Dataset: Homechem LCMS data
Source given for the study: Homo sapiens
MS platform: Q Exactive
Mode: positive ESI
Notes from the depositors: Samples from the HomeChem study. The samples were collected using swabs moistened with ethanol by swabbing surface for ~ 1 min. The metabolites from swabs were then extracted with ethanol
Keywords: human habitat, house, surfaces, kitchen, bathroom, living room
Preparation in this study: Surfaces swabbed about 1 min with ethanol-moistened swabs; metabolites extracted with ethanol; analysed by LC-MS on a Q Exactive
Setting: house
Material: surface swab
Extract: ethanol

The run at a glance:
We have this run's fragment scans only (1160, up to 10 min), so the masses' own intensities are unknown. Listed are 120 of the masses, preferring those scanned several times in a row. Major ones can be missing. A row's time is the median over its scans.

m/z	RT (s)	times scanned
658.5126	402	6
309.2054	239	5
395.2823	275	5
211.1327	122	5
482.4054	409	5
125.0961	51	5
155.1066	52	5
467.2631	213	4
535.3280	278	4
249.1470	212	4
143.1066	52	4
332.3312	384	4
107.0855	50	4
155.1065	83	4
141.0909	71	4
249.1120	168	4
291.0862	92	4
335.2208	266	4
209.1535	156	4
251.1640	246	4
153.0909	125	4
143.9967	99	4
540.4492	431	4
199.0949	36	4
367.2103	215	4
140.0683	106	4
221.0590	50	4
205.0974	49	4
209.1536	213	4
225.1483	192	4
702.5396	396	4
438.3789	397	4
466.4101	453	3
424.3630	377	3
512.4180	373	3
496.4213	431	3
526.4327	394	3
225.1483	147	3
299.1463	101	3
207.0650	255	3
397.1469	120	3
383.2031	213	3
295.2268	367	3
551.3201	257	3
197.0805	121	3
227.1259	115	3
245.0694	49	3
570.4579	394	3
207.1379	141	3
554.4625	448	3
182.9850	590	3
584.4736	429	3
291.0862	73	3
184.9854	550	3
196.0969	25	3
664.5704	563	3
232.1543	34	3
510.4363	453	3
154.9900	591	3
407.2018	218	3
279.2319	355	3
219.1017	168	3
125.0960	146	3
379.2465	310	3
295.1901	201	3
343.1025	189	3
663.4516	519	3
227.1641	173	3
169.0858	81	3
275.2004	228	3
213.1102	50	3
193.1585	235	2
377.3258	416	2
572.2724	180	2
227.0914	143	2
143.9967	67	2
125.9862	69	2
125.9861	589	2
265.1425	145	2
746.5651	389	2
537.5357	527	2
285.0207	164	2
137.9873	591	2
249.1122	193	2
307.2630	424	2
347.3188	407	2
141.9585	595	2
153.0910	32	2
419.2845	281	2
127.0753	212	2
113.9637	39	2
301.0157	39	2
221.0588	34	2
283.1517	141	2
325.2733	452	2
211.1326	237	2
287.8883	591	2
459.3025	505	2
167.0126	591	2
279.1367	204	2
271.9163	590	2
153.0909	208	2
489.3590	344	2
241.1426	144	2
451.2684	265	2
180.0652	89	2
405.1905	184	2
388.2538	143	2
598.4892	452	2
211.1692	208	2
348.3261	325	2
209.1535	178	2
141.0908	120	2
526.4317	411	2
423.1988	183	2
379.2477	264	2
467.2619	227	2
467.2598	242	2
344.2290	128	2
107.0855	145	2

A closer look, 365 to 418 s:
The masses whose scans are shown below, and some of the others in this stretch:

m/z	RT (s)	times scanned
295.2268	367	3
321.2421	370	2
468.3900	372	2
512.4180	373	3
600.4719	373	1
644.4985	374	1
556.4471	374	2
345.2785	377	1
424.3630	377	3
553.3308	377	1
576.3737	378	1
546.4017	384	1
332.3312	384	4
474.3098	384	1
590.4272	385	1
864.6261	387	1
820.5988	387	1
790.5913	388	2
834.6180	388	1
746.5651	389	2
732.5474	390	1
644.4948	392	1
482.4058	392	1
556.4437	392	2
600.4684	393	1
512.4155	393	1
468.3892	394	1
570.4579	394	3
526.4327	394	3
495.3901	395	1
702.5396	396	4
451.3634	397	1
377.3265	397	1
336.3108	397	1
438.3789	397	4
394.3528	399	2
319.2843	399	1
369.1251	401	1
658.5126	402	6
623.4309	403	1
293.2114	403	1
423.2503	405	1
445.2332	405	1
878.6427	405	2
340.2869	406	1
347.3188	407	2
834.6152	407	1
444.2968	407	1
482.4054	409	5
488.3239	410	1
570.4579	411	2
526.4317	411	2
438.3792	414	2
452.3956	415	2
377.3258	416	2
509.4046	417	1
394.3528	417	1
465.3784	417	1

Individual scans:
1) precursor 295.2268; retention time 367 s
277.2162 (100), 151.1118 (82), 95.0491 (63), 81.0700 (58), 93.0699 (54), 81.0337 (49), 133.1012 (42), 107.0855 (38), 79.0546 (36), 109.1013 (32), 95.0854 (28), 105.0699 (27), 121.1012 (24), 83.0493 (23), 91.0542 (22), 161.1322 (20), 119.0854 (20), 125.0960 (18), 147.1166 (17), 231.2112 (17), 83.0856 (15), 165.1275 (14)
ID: Ion C18H31O3+, likely [M+H]+ of C18H30O3; structure open. Estimated probability 0.97. Likely class: Fatty Acyls.
Assigned peaks:
277.2162: C18H29O2+ (loss of H2O)
231.2112: C17H27+ (loss of CH2O2 + H2O)
165.1275: C11H17O+
161.1322: C12H17+
151.1118: C10H15O+
147.1166: C11H15+
133.1012: C10H13+
125.0960: C8H13O+
121.1012: C9H13+
119.0854: C9H11+
109.1013: C8H13+
107.0855: C8H11+
105.0699: C8H9+
95.0854: C7H11+
95.0491: C6H7O+
93.0699: C7H9+
91.0542: C7H7+
83.0856: C6H11+
83.0493: C5H7O+
81.0700: C6H9+
81.0337: C5H5O+
79.0546: C6H7+

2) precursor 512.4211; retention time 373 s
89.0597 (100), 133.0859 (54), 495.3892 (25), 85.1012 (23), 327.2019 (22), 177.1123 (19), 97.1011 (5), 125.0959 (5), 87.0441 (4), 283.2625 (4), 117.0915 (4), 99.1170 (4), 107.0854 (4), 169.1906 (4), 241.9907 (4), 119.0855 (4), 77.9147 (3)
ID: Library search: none. No confident formula. By mass alone: 133.0859 C6H13O3+, 89.0597 C4H9O2+, 85.1012 C6H13+. Possible markers: 133.0859 (polyethylene glycol unit), 89.0597 (polyethylene glycol unit).

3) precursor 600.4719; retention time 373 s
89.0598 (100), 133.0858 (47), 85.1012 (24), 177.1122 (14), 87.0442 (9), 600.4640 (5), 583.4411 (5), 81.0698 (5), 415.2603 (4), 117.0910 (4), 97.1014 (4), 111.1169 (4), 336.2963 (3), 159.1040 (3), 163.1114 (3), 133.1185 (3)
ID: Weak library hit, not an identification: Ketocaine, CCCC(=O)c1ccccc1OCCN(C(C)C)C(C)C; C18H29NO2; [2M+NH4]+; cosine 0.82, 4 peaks. No confident formula. By mass alone: 133.0858 C6H13O3+, 89.0598 C4H9O2+, 87.0442 C4H7O2+, 85.1012 C6H13+. Possible markers: 133.0858 (polyethylene glycol unit), 89.0598 (polyethylene glycol unit).

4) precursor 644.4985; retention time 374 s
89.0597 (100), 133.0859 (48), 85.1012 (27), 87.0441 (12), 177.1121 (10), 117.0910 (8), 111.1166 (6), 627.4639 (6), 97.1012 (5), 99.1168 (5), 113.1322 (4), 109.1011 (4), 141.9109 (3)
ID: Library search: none. No confident formula. By mass alone: 133.0859 C6H13O3+, 117.0910 C6H13O2+, 111.1166 C8H15+, 99.1168 C7H15+, 97.1012 C7H13+, 89.0597 C4H9O2+, 87.0441 C4H7O2+, 85.1012 C6H13+. Possible markers: 133.0859 (polyethylene glycol unit), 89.0597 (polyethylene glycol unit).

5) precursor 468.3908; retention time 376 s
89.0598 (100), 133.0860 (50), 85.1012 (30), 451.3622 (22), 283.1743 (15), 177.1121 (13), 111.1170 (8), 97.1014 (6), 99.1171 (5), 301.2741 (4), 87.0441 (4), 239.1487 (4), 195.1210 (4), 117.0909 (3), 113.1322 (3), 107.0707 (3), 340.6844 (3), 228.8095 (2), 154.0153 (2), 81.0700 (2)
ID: Ion C24H54NO7+, likely [M+NH4]+ of C24H50O7; structure open. Estimated probability 0.81. Likely class: Organooxygen compounds.
Chance of each structure for C24H50O7 [M+NH4]+:
Hexaethylene glycol monododecyl ether, CCCCCCCCCCCCOCCOCCOCCOCCOCCOCCO (0.38)
CCCCCCCCCCC(C)OCCOCCOCCOCCOCCOCCO (in silico) (0.05)
something else (0.57)
Assigned peaks:
451.3622: C24H51O7+ (loss of NH3)
283.1743: C12H27O7+
111.1170: C8H15+
99.1171: C7H15+
97.1014: C7H13+
87.0441: C4H7O2+
85.1012: C6H13+

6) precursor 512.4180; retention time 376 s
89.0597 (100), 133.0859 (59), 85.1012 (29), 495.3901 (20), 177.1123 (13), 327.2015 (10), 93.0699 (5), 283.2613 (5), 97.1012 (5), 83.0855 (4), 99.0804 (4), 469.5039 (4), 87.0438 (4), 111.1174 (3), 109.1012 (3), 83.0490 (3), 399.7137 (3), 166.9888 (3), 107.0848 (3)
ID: [M+NH4]+ of C26H54O8; a weak lead is Dodecylheptaglycol, CCCCCCCCCCCCOCCOCCOCCOCCOCCOCCOCCO or something close to it. Estimated probability 0.69. Likely class: Organooxygen compounds.
Assigned peaks:
495.3901: C26H55O8+ (loss of NH3)
327.2015: C14H31O8+
177.1123: C8H17O4+
133.0859: C6H13O3+
97.1012: C7H13+
93.0699: C7H9+
89.0597: C4H9O2+
85.1012: C6H13+

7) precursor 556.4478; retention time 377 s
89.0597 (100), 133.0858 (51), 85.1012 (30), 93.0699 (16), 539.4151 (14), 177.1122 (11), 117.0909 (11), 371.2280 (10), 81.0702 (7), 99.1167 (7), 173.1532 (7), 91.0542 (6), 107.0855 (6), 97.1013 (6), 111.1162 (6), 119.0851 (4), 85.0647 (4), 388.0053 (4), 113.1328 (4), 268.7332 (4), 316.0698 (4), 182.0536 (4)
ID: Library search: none. No confident formula. By mass alone: 133.0858 C6H13O3+, 117.0909 C6H13O2+, 111.1162 C8H15+, 107.0855 C8H11+, 99.1167 C7H15+, 97.1013 C7H13+, 93.0699 C7H9+, 91.0542 C7H7+, 89.0597 C4H9O2+, 85.1012 C6H13+, 81.0702 C6H9+. Possible markers: 133.0858 (polyethylene glycol unit), 89.0597 (polyethylene glycol unit).

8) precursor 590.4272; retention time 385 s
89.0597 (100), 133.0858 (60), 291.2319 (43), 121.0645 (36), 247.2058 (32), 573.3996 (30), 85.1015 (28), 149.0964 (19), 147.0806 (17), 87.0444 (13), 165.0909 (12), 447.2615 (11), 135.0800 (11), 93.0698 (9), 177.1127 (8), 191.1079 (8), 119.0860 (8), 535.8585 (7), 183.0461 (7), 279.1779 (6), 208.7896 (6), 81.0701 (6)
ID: Ion formula C31H60NO9+; adduct and structure open. Estimated probability 1.00. Likely class: Phenol ethers.
Assigned peaks:
573.3996: C31H57O9+ (loss of NH3)
291.2319: C19H31O2+
247.2058: C17H27O+
165.0909: C10H13O2+
149.0964: C10H13O+
147.0806: C10H11O+
135.0800: C9H11O+
121.0645: C8H9O+
119.0860: C9H11+
93.0698: C7H9+
87.0444: C4H7O2+
85.1015: C6H13+
81.0701: C6H9+

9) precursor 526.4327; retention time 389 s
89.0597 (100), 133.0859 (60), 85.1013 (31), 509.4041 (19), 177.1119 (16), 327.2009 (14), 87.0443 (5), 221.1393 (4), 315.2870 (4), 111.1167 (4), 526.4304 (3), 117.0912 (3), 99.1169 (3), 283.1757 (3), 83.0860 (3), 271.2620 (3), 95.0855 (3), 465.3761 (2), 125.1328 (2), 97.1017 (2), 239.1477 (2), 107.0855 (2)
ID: Ion C27H60NO8+, likely [M+NH4]+ of C27H56O8; structure open. Estimated probability 0.96.
Chance of each structure for C27H56O8 [M+NH4]+:
CCCCCCCCCCCCCOCCOCCOCCOCCOCCOCCOCCO (0.19)
CCCCCCCCCCCC(C)OCCOCCOCCOCCOCCOCCOCCO (in silico) (0.10)
something else (0.71)
Assigned peaks:
526.4304: C27H60NO8+ precursor
509.4041: C27H57O8+ (loss of NH3)
327.2009: C14H31O8+
87.0443: C4H7O2+
85.1013: C6H13+

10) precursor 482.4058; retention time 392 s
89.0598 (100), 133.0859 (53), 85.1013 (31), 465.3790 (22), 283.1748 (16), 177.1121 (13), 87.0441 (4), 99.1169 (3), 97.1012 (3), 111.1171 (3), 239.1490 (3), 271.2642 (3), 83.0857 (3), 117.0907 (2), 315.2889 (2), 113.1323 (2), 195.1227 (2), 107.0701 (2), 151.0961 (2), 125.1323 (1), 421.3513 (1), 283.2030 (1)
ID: Ion C25H56NO7+, likely [M+NH4]+ of C25H52O7; structure open. Estimated probability 0.99. Likely class: Organooxygen compounds.
Assigned peaks:
465.3790: C25H53O7+ (loss of NH3)
283.1748: C12H27O7+
87.0441: C4H7O2+
85.1013: C6H13+

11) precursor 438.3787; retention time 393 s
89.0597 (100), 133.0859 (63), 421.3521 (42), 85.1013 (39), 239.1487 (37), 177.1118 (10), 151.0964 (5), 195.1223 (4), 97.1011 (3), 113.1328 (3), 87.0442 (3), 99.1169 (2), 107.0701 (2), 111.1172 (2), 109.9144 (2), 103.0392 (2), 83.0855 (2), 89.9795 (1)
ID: Ion C23H52NO6+, likely [M+NH4]+ of C23H48O6; structure open. Estimated probability 0.99. Likely class: Organooxygen compounds.
Assigned peaks:
421.3521: C23H49O6+ (loss of NH3)
239.1487: C10H23O6+
151.0964: C6H15O4+
85.1013: C6H13+

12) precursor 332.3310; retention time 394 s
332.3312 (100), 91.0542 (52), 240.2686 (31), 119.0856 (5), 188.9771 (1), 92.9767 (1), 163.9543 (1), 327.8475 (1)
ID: Ion formula C23H42N+; adduct and structure open. Estimated probability 1.00. Likely class: Benzene and substituted derivatives.
Assigned peaks:
332.3312: C23H42N+ precursor
240.2686: C16H34N+ (loss of C7H8)
119.0856: C9H11+
91.0542: C7H7+

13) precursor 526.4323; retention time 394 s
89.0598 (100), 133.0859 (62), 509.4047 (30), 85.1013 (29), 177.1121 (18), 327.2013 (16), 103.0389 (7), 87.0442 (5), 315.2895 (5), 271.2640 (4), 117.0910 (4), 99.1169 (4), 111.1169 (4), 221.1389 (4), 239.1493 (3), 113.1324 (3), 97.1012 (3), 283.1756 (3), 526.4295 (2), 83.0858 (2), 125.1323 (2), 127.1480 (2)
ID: Ion C27H60NO8+, likely [M+NH4]+ of C27H56O8; structure open. Estimated probability 0.95. Likely class: Organooxygen compounds.
Chance of each structure for C27H56O8 [M+NH4]+:
CCCCCCCCCCCCCOCCOCCOCCOCCOCCOCCOCCO (0.19)
CCCCCCCCCCCC(C)OCCOCCOCCOCCOCCOCCOCCO (in silico) (0.10)
something else (0.71)
Assigned peaks:
526.4295: C27H60NO8+ precursor
509.4047: C27H57O8+ (loss of NH3)
327.2013: C14H31O8+
271.2640: C17H35O2+
117.0910: C6H13O2+
103.0389: C4H7O3+
99.1169: C7H15+
87.0442: C4H7O2+
85.1013: C6H13+

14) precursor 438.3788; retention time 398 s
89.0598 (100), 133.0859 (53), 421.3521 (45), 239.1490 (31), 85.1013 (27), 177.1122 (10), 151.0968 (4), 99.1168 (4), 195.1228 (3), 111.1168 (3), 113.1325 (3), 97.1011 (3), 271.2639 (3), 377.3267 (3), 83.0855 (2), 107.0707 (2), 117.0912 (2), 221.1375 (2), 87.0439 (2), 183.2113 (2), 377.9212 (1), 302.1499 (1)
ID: Ion C23H52NO6+, likely [M+NH4]+ of C23H48O6; structure open. Estimated probability 0.99. Likely class: Organooxygen compounds.
Assigned peaks:
421.3521: C23H49O6+ (loss of NH3)
239.1490: C10H23O6+
85.1013: C6H13+

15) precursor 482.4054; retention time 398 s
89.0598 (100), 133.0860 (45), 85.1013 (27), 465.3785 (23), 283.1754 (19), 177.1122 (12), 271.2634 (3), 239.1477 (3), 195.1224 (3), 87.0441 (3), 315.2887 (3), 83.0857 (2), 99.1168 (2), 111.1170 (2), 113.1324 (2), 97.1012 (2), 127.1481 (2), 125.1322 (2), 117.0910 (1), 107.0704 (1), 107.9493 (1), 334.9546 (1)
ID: Ion C25H56NO7+, likely [M+NH4]+ of C25H52O7; structure open. Estimated probability 0.99. Likely class: Organooxygen compounds.
Assigned peaks:
465.3785: C25H53O7+ (loss of NH3)
283.1754: C12H27O7+
85.1013: C6H13+

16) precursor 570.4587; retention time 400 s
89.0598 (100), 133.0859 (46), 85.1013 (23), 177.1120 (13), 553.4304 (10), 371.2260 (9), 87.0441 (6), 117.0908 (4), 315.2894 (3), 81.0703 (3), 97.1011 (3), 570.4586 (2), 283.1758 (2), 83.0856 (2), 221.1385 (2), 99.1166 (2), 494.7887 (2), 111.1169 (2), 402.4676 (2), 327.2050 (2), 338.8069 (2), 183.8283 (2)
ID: Ion C29H64NO9+, likely [M+NH4]+ of C29H60O9; structure open. Estimated probability 0.93. Likely class: Organooxygen compounds.
Chance of each structure for C29H60O9 [M+NH4]+:
CCCCCCCCCCCC(C)OCCOCCOCCOCCOCCOCCOCCOCCO (0.26)
CCCCCCCCCCCCCOCCOCCOCCOCCOCCOCCOCCOCCO (0.14)
CCCCCCCCCCC(CC)OCCOCCOCCOCCOCCOCCOCCOCCO (in silico) (0.04)
CCCCCCC(CCCCCC)OCCOCCOCCOCCOCCOCCOCCOCCO (in silico) (0.03)
something else (0.53)
Assigned peaks:
570.4586: C29H64NO9+ precursor
553.4304: C29H61O9+ (loss of NH3)
371.2260: C16H35O9+
177.1120: C8H17O4+
133.0859: C6H13O3+
117.0908: C6H13O2+
89.0598: C4H9O2+
87.0441: C4H7O2+
85.1013: C6H13+

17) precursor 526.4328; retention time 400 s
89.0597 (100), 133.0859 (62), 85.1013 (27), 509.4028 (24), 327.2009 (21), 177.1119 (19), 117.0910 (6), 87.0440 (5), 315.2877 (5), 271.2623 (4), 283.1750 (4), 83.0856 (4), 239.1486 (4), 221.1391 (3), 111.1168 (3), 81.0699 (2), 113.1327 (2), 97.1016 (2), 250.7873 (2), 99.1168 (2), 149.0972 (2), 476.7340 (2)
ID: Ion C27H60NO8+, likely [M+NH4]+ of C27H56O8; structure open. Estimated probability 0.96. Likely class: Organooxygen compounds.
Chance of each structure for C27H56O8 [M+NH4]+:
CCCCCCCCCCCCCOCCOCCOCCOCCOCCOCCOCCO (0.19)
CCCCCCCCCCCC(C)OCCOCCOCCOCCOCCOCCOCCO (in silico) (0.10)
something else (0.71)
Assigned peaks:
509.4028: C27H57O8+ (loss of NH3)
327.2009: C14H31O8+
117.0910: C6H13O2+
87.0440: C4H7O2+
85.1013: C6H13+

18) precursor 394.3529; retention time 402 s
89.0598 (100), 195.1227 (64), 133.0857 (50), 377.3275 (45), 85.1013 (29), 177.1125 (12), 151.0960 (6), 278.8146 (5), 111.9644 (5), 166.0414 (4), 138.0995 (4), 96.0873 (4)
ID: Ion C21H48NO5+, likely [M+NH4]+ of C21H44O5; structure open. Estimated probability 0.94. Likely class: Organooxygen compounds.
Chance of each structure for C21H44O5 [M+NH4]+:
2-[2-[2-(2-tridecoxyethoxy)ethoxy]ethoxy]ethanol, CCCCCCCCCCCCCOCCOCCOCCOCCO (0.13)
2-[2-[2-(2-tridecan-7-yloxyethoxy)ethoxy]ethoxy]ethanol, CCCCCCC(CCCCCC)OCCOCCOCCOCCO (0.06)
CCCCCCCCCCCC(C)OCCOCCOCCOCCO (in silico) (0.04)
something else (0.77)
Assigned peaks:
195.1227: C8H19O5+
151.0960: C6H15O4+
85.1013: C6H13+

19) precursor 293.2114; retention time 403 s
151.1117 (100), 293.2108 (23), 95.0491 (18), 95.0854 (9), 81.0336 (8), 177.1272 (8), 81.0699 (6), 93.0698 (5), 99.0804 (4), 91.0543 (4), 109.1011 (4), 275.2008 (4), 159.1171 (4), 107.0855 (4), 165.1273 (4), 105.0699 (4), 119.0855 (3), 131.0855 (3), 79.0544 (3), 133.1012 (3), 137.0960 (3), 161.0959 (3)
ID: Ion formula C18H29O3+; adduct and structure open. Estimated probability 1.00.
Assigned peaks:
293.2108: C18H29O3+ precursor
177.1272: C12H17O+
151.1117: C10H15O+
99.0804: C6H11O+
95.0854: C7H11+
95.0491: C6H7O+
93.0698: C7H9+
81.0699: C6H9+
81.0336: C5H5O+

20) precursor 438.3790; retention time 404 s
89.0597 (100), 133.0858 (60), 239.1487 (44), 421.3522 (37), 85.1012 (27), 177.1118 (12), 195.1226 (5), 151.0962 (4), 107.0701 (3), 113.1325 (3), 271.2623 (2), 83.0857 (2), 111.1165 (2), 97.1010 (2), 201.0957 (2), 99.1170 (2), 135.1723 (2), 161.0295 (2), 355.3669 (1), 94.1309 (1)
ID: Ion C23H52NO6+, likely [M+NH4]+ of C23H48O6; structure open. Estimated probability 0.99. Likely class: Organooxygen compounds.
Assigned peaks:
421.3522: C23H49O6+ (loss of NH3)
239.1487: C10H23O6+
195.1226: C8H19O5+
151.0962: C6H15O4+
85.1012: C6H13+

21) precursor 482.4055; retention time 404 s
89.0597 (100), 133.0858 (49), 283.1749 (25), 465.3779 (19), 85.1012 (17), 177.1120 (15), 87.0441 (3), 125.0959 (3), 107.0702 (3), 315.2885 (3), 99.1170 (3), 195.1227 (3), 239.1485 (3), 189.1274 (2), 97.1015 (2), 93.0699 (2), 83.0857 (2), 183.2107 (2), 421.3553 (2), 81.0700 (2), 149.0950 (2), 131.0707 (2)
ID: Ion C25H56NO7+, likely [M+NH4]+ of C25H52O7; structure open. Estimated probability 0.98. Likely class: Organooxygen compounds.
Assigned peaks:
465.3779: C25H53O7+ (loss of NH3)
283.1749: C12H27O7+
85.1012: C6H13+

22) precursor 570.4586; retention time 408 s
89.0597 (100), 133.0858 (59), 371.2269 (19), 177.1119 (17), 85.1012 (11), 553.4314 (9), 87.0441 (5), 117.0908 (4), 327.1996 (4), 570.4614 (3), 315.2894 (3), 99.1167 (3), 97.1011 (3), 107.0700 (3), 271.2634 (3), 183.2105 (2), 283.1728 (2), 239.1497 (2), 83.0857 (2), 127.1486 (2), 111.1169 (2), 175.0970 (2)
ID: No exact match. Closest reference: Polidocanol, CCCCCCCCCCCCOCCOCCOCCOCCOCCOCCOCCOCCOCCO ([M+NH4]+ 600.4681), shifted by -30.0106 (-CH2O). Formula C29H60O9, [M+NH4]+. The link is tentative.
Assigned peaks:
570.4614: C29H64NO9+ precursor
553.4314: C29H61O9+ (loss of NH3)
371.2269: C16H35O9+
271.2634: C17H35O2+
239.1497: C10H23O6+
183.2105: C13H27+
177.1119: C8H17O4+
175.0970: C8H15O4+
133.0858: C6H13O3+
127.1486: C9H19+
117.0908: C6H13O2+
111.1169: C8H15+
107.0700: C4H11O3+
99.1167: C7H15+
97.1011: C7H13+
89.0597: C4H9O2+
87.0441: C4H7O2+
85.1012: C6H13+
83.0857: C6H11+

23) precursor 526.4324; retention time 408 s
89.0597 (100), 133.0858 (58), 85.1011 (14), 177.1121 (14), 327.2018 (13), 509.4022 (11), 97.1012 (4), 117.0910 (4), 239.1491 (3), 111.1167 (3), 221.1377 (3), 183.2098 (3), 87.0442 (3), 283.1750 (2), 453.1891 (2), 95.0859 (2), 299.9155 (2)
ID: Ion C27H60NO8+, likely [M+NH4]+ of C27H56O8; structure open. Estimated probability 0.97.
Chance of each structure for C27H56O8 [M+NH4]+:
CCCCCCCCCCCCCOCCOCCOCCOCCOCCOCCOCCO (0.19)
CCCCCCCCCCCC(C)OCCOCCOCCOCCOCCOCCOCCO (in silico) (0.10)
something else (0.71)
Assigned peaks:
327.2018: C14H31O8+
97.1012: C7H13+
85.1011: C6H13+

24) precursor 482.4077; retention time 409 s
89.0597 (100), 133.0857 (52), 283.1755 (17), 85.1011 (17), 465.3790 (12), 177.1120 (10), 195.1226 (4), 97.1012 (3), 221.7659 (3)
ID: Ion C25H56NO7+, likely [M+NH4]+ of C25H52O7; structure open. Estimated probability 0.97. Likely class: Organooxygen compounds.
Assigned peaks:
465.3790: C25H53O7+ (loss of NH3)
283.1755: C12H27O7+
85.1011: C6H13+

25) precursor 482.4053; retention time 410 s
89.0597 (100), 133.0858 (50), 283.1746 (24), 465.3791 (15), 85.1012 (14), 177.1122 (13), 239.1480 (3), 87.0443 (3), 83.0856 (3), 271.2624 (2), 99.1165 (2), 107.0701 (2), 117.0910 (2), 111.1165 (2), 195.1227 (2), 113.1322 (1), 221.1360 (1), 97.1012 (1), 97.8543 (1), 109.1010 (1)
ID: Ion C25H56NO7+, likely [M+NH4]+ of C25H52O7; structure open. Estimated probability 0.99. Likely class: Organooxygen compounds.
Assigned peaks:
465.3791: C25H53O7+ (loss of NH3)
283.1746: C12H27O7+
85.1012: C6H13+

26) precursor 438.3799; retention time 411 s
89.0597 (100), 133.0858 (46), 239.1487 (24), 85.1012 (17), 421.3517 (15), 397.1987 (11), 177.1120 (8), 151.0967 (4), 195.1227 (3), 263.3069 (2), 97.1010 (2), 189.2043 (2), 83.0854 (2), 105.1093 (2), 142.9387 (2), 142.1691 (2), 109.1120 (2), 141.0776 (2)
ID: Ion C23H52NO6+, likely [M+NH4]+ of C23H48O6; structure open. Estimated probability 0.97. Likely class: Organooxygen compounds.
Assigned peaks:
421.3517: C23H49O6+ (loss of NH3)
239.1487: C10H23O6+
151.0967: C6H15O4+
85.1012: C6H13+

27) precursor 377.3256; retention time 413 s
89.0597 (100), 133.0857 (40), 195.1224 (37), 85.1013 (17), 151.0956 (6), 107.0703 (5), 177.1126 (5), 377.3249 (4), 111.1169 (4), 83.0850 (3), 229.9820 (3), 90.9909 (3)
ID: Ion C21H45O5+, likely [M+H]+ of C21H44O5; structure open. Estimated probability 0.98. Likely class: Organooxygen compounds.
Chance of each structure for C21H44O5 [M+H]+:
2-[2-[2-(2-tridecoxyethoxy)ethoxy]ethoxy]ethanol, CCCCCCCCCCCCCOCCOCCOCCOCCO (0.43)
2-[2-[2-[2-(11-methyldodecoxy)ethoxy]ethoxy]ethoxy]ethanol, CC(C)CCCCCCCCCCOCCOCCOCCOCCO (0.05)
something else (0.52)
Assigned peaks:
377.3249: C21H45O5+ precursor
195.1224: C8H19O5+
151.0956: C6H15O4+
107.0703: C4H11O3+
85.1013: C6H13+

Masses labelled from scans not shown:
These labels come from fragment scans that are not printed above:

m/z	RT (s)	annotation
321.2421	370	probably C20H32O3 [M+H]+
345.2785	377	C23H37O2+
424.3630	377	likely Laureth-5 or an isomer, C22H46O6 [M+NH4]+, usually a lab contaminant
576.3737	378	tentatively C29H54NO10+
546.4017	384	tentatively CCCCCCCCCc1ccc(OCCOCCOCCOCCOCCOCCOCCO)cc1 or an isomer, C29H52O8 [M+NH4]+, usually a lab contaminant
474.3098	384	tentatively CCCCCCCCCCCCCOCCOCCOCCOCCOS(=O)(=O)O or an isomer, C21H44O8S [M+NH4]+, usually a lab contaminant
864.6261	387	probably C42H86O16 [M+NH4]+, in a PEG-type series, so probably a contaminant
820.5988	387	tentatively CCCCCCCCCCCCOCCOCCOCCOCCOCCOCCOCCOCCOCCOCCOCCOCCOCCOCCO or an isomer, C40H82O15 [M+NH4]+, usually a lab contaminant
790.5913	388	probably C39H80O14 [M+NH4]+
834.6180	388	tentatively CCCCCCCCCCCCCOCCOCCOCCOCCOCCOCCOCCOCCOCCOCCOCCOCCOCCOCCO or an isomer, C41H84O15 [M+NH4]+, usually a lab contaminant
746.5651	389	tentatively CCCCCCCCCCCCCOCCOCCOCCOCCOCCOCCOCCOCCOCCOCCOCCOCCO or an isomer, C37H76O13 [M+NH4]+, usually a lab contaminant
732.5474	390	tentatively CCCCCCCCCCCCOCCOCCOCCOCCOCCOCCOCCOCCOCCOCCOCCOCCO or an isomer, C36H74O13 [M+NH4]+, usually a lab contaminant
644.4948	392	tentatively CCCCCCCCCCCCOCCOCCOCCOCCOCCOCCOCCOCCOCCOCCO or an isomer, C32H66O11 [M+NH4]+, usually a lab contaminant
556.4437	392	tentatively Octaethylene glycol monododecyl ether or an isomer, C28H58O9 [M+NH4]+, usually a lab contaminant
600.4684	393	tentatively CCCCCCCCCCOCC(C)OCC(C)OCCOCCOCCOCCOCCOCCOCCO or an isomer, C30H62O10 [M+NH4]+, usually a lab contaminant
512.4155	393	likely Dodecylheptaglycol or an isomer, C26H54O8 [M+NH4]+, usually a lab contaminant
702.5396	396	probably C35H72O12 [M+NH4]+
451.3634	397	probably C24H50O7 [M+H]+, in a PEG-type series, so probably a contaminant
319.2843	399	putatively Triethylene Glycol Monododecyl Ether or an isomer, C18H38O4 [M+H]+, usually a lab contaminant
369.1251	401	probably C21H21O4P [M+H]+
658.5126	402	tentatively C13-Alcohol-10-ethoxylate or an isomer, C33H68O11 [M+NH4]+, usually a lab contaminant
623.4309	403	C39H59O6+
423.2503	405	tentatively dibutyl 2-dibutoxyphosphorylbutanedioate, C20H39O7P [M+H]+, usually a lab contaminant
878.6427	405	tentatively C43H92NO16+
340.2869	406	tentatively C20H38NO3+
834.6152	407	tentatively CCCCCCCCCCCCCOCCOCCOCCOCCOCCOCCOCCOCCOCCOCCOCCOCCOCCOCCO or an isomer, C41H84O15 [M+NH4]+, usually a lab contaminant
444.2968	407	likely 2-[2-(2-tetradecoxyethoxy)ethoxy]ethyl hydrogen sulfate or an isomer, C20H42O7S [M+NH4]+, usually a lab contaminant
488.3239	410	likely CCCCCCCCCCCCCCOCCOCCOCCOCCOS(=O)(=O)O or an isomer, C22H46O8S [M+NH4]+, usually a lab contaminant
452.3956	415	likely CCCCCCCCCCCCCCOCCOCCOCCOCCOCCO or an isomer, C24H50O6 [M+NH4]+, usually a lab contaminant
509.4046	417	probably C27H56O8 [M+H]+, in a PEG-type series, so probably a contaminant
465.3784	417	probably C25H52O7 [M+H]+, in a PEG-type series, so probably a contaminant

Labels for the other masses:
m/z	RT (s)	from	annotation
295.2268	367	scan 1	probably C18H30O3 [M+H]+
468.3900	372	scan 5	probably C24H50O7 [M+NH4]+, in a PEG-type series, so probably a contaminant
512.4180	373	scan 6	tentatively Dodecylheptaglycol or an isomer, C26H54O8 [M+NH4]+, usually a lab contaminant
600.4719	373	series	probably a PEG-type polymer or detergent, one of a series with steps of C2H4O
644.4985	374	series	probably a PEG-type polymer or detergent, one of a series with steps of C2H4O
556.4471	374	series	probably a PEG-type polymer or detergent, one of a series with steps of C2H4O
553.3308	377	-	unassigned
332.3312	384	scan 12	C23H42N+
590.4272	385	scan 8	C31H60NO9+
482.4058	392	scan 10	probably C25H52O7 [M+NH4]+, in a PEG-type series, so probably a contaminant
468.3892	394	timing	probably [M+NH4]+ of the molecule that gives 451.3634 (C24H50O7), in a PEG-type series, so probably a contaminant
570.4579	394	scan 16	probably C29H60O9 [M+NH4]+, in a PEG-type series, so probably a contaminant
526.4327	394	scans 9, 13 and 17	probably C27H56O8 [M+NH4]+, in a PEG-type series, so probably a contaminant
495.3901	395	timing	probably [M+H]+ of the molecule that gives 512.4155 (likely Dodecylheptaglycol or an isomer), usually a lab contaminant
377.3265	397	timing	probably [M+H]+ of the molecule that gives 394.3528 (C21H44O5), in a PEG-type series, so probably a contaminant
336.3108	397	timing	probably [M+NH4]+ of the molecule that gives 319.2843 (putatively Triethylene Glycol Monododecyl Ether or an isomer), usually a lab contaminant
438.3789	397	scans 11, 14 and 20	probably C23H48O6 [M+NH4]+, in a PEG-type series, so probably a contaminant
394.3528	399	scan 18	probably C21H44O5 [M+NH4]+, in a PEG-type series, so probably a contaminant
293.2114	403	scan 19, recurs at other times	C18H29O3+ (perhaps background, or a peak's tail)
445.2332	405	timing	probably [M+Na]+ of the molecule that gives 423.2503 (tentatively dibutyl 2-dibutoxyphosphorylbutanedioate), usually a lab contaminant
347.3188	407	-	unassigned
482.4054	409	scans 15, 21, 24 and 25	probably C25H52O7 [M+NH4]+, in a PEG-type series, so probably a contaminant
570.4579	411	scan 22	probably C29H60O9 [M+NH4]+, in a PEG-type series, so probably a contaminant
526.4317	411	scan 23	probably C27H56O8 [M+NH4]+, in a PEG-type series, so probably a contaminant
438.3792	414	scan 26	probably C23H48O6 [M+NH4]+, in a PEG-type series, so probably a contaminant
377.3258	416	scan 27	probably C21H44O5 [M+H]+, in a PEG-type series, so probably a contaminant
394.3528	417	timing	probably [M+NH4]+ of the molecule that gives 377.3258 (C21H44O5), in a PEG-type series, so probably a contaminant

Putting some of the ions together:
- At 393 s, 2 masses probably come from one molecule, likely Dodecylheptaglycol or an isomer (C26H54O8), usually a lab contaminant: 512.4155 [M+NH4]+ and 495.3901 [M+H]+.
- At 397 s, 2 masses probably come from one molecule, C24H50O7, in a PEG-type series, so probably a contaminant: 451.3634 [M+H]+ and 468.3892 [M+NH4]+.
- At 399 s, 2 masses probably come from one molecule, C21H44O5, in a PEG-type series, so probably a contaminant: 394.3528 [M+NH4]+ and 377.3265 [M+H]+.
- At 399 s, 2 masses probably come from one molecule, putatively Triethylene Glycol Monododecyl Ether or an isomer (C18H38O4), usually a lab contaminant: 319.2843 [M+H]+ and 336.3108 [M+NH4]+.
- At 405 s, 2 masses probably come from one molecule, tentatively dibutyl 2-dibutoxyphosphorylbutanedioate (C20H39O7P), usually a lab contaminant: 423.2503 [M+H]+ and 445.2332 [M+Na]+.
- At 416 s, 2 masses probably come from one molecule, C21H44O5, in a PEG-type series, so probably a contaminant: 377.3258 [M+H]+ and 394.3528 [M+NH4]+.